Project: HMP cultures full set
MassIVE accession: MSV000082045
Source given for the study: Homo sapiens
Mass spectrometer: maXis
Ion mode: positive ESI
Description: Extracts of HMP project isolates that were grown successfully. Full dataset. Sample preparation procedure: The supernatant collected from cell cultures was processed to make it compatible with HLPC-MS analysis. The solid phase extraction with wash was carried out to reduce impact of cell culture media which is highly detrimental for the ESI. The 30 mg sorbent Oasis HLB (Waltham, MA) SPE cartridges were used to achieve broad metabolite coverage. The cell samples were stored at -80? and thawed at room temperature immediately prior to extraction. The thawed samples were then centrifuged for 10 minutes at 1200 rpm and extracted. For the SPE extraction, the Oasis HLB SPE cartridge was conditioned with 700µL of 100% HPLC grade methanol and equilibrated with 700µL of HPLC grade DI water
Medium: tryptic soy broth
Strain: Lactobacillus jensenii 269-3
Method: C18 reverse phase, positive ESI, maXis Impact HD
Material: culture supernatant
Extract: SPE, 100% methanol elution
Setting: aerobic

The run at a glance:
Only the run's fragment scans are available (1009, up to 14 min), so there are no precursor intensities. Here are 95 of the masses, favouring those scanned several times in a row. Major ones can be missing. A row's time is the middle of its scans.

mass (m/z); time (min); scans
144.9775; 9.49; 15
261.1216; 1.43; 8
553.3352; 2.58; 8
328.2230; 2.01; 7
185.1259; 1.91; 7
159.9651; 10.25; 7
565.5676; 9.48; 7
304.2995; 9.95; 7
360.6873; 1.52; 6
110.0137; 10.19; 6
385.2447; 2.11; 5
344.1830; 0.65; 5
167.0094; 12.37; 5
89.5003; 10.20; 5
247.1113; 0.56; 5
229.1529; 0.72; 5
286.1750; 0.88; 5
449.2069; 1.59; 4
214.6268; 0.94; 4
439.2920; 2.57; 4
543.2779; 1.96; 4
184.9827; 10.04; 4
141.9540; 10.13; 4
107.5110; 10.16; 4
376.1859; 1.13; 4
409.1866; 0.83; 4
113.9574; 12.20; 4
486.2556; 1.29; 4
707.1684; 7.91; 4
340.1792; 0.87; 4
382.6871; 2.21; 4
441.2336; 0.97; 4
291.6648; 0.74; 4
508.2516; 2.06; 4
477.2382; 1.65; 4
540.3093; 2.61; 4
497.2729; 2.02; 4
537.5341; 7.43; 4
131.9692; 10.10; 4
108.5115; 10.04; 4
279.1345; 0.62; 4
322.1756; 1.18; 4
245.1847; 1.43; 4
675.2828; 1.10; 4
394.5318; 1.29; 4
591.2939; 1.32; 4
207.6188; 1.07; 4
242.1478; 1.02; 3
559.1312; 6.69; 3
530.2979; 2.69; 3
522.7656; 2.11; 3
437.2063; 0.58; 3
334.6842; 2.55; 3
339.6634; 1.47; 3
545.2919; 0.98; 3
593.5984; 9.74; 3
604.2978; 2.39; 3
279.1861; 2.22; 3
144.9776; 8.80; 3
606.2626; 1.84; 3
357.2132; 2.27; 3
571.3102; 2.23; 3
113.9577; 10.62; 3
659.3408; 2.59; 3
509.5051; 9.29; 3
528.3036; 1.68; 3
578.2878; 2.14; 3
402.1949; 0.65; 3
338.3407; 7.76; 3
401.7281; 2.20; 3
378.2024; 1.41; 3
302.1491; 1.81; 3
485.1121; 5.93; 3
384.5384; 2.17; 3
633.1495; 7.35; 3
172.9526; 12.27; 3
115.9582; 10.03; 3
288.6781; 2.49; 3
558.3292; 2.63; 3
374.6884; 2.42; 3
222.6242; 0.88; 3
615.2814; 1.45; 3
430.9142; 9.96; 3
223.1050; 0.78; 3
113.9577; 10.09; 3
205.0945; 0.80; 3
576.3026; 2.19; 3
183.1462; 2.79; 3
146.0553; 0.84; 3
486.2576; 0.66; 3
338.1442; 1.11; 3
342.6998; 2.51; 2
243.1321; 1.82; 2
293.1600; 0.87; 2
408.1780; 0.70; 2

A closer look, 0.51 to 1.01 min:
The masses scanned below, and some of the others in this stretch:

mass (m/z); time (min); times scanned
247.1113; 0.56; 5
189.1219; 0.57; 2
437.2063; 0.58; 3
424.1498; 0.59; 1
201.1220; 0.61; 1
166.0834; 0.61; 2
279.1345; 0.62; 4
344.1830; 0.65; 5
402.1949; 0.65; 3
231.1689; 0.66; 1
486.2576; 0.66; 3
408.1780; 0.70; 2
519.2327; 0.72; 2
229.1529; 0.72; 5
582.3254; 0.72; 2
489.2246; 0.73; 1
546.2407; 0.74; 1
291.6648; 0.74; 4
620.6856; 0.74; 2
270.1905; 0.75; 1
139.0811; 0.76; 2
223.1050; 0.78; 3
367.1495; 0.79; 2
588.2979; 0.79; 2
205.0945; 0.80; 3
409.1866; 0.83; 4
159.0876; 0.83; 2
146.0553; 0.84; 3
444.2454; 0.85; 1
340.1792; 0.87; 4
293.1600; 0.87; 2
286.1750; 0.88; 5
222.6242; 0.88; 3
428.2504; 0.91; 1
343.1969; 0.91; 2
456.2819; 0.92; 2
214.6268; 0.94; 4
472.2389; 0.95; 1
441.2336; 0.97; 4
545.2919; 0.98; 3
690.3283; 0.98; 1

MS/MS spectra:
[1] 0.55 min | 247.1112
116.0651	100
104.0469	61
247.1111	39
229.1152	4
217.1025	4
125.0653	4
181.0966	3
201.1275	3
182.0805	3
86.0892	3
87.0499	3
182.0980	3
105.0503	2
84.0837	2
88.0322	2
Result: Best ion formula, uncertain: C10H19N2O3S+.
Structure candidates for C10H18N2O3S [M+H]+, most likely first:
Methionylproline, CSCCC(N)C(=O)N1CCCC1C(=O)O 48%
none of these 52%

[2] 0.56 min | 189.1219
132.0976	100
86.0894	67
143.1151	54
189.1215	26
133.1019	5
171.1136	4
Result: Precursor loses CH2O2 to 143.1151. Ion formula C8H17N2O3+; adduct and structure open. This scan alone may not settle the call. Some main peaks are unassigned, so the spectrum may be mixed.

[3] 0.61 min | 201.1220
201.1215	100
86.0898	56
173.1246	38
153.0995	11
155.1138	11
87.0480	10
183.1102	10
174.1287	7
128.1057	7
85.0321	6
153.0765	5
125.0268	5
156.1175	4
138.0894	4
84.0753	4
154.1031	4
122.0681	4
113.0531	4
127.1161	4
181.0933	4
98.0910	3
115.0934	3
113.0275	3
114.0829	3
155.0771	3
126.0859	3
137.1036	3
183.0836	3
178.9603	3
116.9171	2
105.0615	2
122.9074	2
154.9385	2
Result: Precursor loses H2O to 183.1102. Ion formula C9H17N2O3+; adduct and structure open. This scan alone may not settle the call.

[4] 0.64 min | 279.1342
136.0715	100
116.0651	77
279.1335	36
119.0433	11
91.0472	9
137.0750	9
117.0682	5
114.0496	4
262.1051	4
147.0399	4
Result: Ion C14H19N2O4+, likely [M+H]+ of C14H18N2O4; structure open. Class: Carboxylic acids and derivatives. This scan alone may not settle the call.
Structure candidates for C14H18N2O4 [M+H]+, most likely first:
tyrosyl-proline, NC(Cc1ccc(O)cc1)C(=O)N1CCCC1C(=O)O 13%
none of these 87%

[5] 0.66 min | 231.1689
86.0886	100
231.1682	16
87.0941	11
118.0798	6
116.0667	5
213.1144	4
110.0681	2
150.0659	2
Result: Ion formula C11H23N2O3+; adduct and structure open. This scan alone may not settle the call. Some main peaks are unassigned, so the spectrum may be mixed.

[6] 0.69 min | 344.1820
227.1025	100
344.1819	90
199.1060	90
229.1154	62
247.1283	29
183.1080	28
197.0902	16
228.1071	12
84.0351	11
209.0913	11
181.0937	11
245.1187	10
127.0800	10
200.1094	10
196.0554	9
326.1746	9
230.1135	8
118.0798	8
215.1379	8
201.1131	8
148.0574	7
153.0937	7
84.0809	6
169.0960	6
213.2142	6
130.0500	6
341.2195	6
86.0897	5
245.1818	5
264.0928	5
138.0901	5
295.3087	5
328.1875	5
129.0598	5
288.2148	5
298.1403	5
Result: Ion C15H26N3O6+, likely [M+H]+ of C15H25N3O6; structure open. This scan alone may not settle the call.
Structure candidates for C15H25N3O6 [M+H]+, most likely first:
NCCCCC(NC(=O)CCC(=O)O)C(=O)N1CCCC1C(=O)O (in silico) 6%
NCCCCC(NC(=O)C1CCCN1C(=O)CCC(=O)O)C(=O)O (in silico) 4%
none of these 90%

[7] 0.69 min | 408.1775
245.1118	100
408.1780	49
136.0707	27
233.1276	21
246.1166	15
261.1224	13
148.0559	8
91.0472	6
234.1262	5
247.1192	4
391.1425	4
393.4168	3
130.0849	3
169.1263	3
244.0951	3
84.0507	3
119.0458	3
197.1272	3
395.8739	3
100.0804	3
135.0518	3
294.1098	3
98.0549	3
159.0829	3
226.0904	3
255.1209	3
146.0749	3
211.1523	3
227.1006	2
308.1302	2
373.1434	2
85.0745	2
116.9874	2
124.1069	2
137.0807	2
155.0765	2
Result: Tentatively Tyr-Pro-Glu, NC(Cc1ccc(O)cc1)C(=O)N1CCCC1C(=O)NC(CCC(=O)O)C(=O)O or a related isomer (C19H25N3O7, [M+H]+).
Structure candidates for C19H25N3O7 [M+H]+, most likely first:
Tyr-Pro-Glu, NC(Cc1ccc(O)cc1)C(=O)N1CCCC1C(=O)NC(CCC(=O)O)C(=O)O 43%
none of these 57%

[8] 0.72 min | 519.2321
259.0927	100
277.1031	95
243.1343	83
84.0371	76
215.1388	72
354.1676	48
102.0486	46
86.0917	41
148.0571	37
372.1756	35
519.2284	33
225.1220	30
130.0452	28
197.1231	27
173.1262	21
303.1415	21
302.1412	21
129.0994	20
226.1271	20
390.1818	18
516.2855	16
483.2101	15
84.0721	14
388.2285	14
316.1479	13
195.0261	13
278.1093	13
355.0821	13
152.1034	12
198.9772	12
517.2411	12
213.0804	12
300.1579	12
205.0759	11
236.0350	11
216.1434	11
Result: Precursor loses 2 H2O to 483.2101. Ion C21H35N4O11+, likely [M+H]+ of C21H34N4O11; structure open. Class: Polypeptides. This scan alone may not settle the call.

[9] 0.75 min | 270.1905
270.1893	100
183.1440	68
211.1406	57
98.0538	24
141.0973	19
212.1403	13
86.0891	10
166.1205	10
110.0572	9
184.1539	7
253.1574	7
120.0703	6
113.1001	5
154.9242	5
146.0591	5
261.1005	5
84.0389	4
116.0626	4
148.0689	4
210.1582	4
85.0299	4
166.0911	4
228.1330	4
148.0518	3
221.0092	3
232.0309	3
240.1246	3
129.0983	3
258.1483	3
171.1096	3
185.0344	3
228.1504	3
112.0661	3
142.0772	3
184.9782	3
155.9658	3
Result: Ion C12H24N5O2+, likely [M+H]+ of C12H23N5O2; structure open.

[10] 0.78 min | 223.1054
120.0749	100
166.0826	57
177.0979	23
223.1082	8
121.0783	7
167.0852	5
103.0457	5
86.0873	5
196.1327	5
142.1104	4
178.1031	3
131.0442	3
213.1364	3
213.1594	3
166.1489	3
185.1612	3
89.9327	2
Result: Best ion formula, uncertain: C9H16N2NaO3+. Another ion of the same compound would help confirm this.

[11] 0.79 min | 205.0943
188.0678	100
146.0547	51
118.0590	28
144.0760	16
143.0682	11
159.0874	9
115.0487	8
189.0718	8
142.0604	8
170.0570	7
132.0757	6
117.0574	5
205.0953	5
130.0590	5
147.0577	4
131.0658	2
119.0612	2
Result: Precursor loses NH3 to 188.0678. By mass alone: 115.0487 C4H7N2O2+. No formula scored well. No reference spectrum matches.

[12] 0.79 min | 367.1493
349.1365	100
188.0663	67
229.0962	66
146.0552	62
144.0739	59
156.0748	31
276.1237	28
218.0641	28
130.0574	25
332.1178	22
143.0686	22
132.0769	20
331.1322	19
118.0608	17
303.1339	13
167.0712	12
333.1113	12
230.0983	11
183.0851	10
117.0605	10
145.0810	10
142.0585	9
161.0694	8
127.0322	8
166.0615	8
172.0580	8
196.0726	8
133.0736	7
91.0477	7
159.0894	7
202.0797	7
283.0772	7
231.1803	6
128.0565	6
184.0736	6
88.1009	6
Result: Precursor loses H2O to 349.1365, CH2O2 + H2O to 303.1339. Tentatively 1-beta-D-Glucopyranosyl-L-tryptophan, NC(Cc1cn(C2OC(CO)C(O)C(O)C2O)c2ccccc12)C(=O)O or a related isomer (C17H22N2O7, [M+H]+).
Structure candidates for C17H22N2O7 [M+H]+, most likely first:
1-beta-D-Glucopyranosyl-L-tryptophan, NC(Cc1cn(C2OC(CO)C(O)C(O)C2O)c2ccccc12)C(=O)O 43%
O=C(O)C(Cc1c[nH]c2ccccc12)NCC(=O)C(O)C(O)C(O)CO 7%
none of these 50%

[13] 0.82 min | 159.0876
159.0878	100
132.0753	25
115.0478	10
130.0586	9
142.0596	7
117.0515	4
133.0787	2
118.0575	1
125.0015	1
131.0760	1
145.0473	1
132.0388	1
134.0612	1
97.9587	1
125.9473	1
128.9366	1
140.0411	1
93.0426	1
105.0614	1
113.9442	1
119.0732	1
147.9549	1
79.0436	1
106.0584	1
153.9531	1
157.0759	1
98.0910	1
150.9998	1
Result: Precursor loses NH3 to 142.0596, HCN to 132.0753. Best ion formula, uncertain: C5H11N4O2+.

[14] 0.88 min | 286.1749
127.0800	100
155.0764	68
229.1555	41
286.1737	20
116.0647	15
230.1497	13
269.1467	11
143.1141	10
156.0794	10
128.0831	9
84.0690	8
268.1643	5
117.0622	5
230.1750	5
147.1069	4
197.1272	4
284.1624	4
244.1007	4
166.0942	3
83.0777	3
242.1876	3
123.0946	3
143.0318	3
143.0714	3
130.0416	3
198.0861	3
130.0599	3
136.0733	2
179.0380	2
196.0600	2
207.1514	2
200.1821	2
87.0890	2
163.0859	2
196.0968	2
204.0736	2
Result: Precursor loses NH3 to 269.1467. Ion C13H24N3O4+, likely [M+H]+ of C13H23N3O4; structure open. Some main peaks are unassigned, so the spectrum may be mixed.

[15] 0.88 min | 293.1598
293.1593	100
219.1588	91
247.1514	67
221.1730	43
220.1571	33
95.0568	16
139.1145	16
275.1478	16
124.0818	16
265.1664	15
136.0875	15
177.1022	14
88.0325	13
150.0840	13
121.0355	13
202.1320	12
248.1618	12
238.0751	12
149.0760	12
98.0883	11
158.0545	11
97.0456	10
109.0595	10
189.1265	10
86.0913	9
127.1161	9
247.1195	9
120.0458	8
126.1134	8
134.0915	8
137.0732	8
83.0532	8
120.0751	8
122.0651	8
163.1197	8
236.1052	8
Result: Precursor loses H2O to 275.1478, C2H2O3 to 219.1588. Ion formula C14H21N4O3+; adduct and structure open. Class: Carboxylic acids and derivatives. This scan alone may not settle the call.

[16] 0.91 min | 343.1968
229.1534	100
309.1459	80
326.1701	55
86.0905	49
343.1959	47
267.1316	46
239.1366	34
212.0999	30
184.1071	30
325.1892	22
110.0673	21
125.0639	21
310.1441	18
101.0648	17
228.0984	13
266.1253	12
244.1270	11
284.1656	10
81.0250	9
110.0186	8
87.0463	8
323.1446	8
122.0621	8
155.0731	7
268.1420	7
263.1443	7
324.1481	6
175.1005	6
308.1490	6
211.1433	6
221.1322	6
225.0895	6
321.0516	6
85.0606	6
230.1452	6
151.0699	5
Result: Precursor loses NH3 to 326.1701. Best ion formula, uncertain: C15H27N4O5+.

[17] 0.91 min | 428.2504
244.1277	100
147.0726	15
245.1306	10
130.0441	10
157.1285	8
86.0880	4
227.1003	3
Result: Ion C19H34N5O6+, likely [M+H]+ of C19H33N5O6; structure open. Class: Polypeptides. This scan alone may not settle the call.
Structure candidates for C19H33N5O6 [M+H]+, most likely first:
CC(C)CC(NC(=O)C(C)N)C(=O)N1CCCC1C(=O)NC(CCC(N)=O)C(=O)O (in silico) 11%
CCC(C)C(NC(=O)C(C)N)C(=O)N1CCCC1C(=O)NC(CCC(N)=O)C(=O)O (in silico) 6%
none of these 83%

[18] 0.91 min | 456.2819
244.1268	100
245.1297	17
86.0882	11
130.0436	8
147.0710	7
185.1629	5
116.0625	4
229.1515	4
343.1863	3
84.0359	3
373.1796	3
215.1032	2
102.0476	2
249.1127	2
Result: Best ion formula, uncertain: C21H38N5O6+. This scan alone may not settle the call.

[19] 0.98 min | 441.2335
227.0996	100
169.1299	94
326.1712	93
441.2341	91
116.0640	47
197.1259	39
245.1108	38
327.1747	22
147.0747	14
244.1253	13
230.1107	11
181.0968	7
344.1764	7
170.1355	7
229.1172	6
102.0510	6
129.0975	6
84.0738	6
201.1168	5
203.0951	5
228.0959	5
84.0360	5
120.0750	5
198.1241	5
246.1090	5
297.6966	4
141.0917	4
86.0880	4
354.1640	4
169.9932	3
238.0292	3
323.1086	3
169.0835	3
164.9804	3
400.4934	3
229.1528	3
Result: Ion C20H33N4O7+, likely [M+H]+ of C20H32N4O7; structure open. This scan alone may not settle the call.

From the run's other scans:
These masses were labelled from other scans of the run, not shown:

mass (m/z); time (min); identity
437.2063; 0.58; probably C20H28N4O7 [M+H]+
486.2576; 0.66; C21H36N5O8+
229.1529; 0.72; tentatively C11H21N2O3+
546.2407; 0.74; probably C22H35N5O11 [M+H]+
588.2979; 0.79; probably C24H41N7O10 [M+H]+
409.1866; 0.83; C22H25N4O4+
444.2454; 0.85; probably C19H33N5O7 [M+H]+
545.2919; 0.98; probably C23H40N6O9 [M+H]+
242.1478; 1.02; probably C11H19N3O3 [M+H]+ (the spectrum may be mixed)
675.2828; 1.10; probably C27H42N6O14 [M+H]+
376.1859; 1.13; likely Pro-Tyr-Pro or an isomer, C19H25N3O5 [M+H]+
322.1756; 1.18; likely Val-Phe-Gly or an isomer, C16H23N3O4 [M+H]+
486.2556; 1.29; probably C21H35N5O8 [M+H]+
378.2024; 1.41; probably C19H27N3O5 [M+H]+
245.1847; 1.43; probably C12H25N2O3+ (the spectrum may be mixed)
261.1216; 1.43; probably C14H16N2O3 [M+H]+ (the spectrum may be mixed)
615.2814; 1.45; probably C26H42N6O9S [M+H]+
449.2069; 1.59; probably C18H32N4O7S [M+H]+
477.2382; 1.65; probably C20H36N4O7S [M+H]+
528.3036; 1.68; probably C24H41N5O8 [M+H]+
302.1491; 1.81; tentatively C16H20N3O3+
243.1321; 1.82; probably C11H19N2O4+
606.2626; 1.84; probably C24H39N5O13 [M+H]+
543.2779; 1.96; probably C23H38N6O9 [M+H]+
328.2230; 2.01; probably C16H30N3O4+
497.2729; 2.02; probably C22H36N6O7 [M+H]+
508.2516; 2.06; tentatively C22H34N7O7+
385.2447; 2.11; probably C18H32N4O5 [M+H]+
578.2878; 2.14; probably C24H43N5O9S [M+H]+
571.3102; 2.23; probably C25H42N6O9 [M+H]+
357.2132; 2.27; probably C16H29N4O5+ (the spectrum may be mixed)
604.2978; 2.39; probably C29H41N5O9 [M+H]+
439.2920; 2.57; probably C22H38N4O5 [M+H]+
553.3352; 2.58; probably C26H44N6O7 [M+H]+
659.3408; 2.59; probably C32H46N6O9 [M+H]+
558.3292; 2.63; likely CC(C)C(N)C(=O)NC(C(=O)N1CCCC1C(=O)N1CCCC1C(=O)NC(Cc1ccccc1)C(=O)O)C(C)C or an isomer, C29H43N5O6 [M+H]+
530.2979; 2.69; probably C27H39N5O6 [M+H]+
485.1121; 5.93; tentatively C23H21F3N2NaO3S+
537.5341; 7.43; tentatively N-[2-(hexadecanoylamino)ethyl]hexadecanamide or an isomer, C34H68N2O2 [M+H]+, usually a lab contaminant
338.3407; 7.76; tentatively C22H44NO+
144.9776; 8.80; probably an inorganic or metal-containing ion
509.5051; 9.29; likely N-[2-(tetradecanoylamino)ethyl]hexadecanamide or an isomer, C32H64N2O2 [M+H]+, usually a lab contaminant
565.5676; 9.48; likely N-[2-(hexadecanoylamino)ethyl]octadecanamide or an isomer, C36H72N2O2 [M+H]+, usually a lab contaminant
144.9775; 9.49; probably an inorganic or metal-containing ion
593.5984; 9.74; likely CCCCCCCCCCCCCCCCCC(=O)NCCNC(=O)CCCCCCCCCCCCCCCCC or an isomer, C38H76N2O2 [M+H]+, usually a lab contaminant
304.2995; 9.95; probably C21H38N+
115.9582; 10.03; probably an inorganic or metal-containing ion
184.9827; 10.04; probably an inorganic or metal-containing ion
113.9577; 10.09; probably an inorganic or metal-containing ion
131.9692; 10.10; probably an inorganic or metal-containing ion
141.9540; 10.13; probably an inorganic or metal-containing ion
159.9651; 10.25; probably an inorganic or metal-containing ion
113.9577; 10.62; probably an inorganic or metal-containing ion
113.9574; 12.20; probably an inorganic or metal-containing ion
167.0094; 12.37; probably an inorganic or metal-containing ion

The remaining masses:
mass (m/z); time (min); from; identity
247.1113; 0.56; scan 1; tentatively C10H19N2O3S+
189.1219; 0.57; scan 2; probably C8H17N2O3+ (the spectrum may be mixed)
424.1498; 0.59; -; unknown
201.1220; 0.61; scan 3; probably C9H17N2O3+
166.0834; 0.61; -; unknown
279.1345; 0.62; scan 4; probably C14H18N2O4 [M+H]+
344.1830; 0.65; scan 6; probably C15H25N3O6 [M+H]+
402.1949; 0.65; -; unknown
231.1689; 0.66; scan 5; probably C11H23N2O3+ (the spectrum may be mixed)
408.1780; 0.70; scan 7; tentatively Tyr-Pro-Glu or an isomer, C19H25N3O7 [M+H]+
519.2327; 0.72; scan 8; probably C21H34N4O11 [M+H]+
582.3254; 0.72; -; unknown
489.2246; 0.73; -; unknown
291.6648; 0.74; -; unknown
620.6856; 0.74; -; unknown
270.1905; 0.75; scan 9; probably C12H23N5O2 [M+H]+
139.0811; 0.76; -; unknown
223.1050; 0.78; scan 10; tentatively C9H16N2NaO3+
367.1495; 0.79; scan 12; tentatively 1-beta-D-Glucopyranosyl-L-tryptophan or an isomer, C17H22N2O7 [M+H]+
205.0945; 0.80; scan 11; unknown
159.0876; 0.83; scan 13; tentatively C5H11N4O2+
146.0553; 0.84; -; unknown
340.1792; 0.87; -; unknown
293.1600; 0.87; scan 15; probably C14H21N4O3+
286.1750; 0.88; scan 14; probably C13H23N3O4 [M+H]+ (the spectrum may be mixed)
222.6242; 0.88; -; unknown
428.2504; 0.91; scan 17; probably C19H33N5O6 [M+H]+
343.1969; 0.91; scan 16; tentatively C15H27N4O5+
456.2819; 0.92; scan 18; tentatively C21H38N5O6+
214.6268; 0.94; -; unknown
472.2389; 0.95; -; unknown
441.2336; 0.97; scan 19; probably C20H32N4O7 [M+H]+
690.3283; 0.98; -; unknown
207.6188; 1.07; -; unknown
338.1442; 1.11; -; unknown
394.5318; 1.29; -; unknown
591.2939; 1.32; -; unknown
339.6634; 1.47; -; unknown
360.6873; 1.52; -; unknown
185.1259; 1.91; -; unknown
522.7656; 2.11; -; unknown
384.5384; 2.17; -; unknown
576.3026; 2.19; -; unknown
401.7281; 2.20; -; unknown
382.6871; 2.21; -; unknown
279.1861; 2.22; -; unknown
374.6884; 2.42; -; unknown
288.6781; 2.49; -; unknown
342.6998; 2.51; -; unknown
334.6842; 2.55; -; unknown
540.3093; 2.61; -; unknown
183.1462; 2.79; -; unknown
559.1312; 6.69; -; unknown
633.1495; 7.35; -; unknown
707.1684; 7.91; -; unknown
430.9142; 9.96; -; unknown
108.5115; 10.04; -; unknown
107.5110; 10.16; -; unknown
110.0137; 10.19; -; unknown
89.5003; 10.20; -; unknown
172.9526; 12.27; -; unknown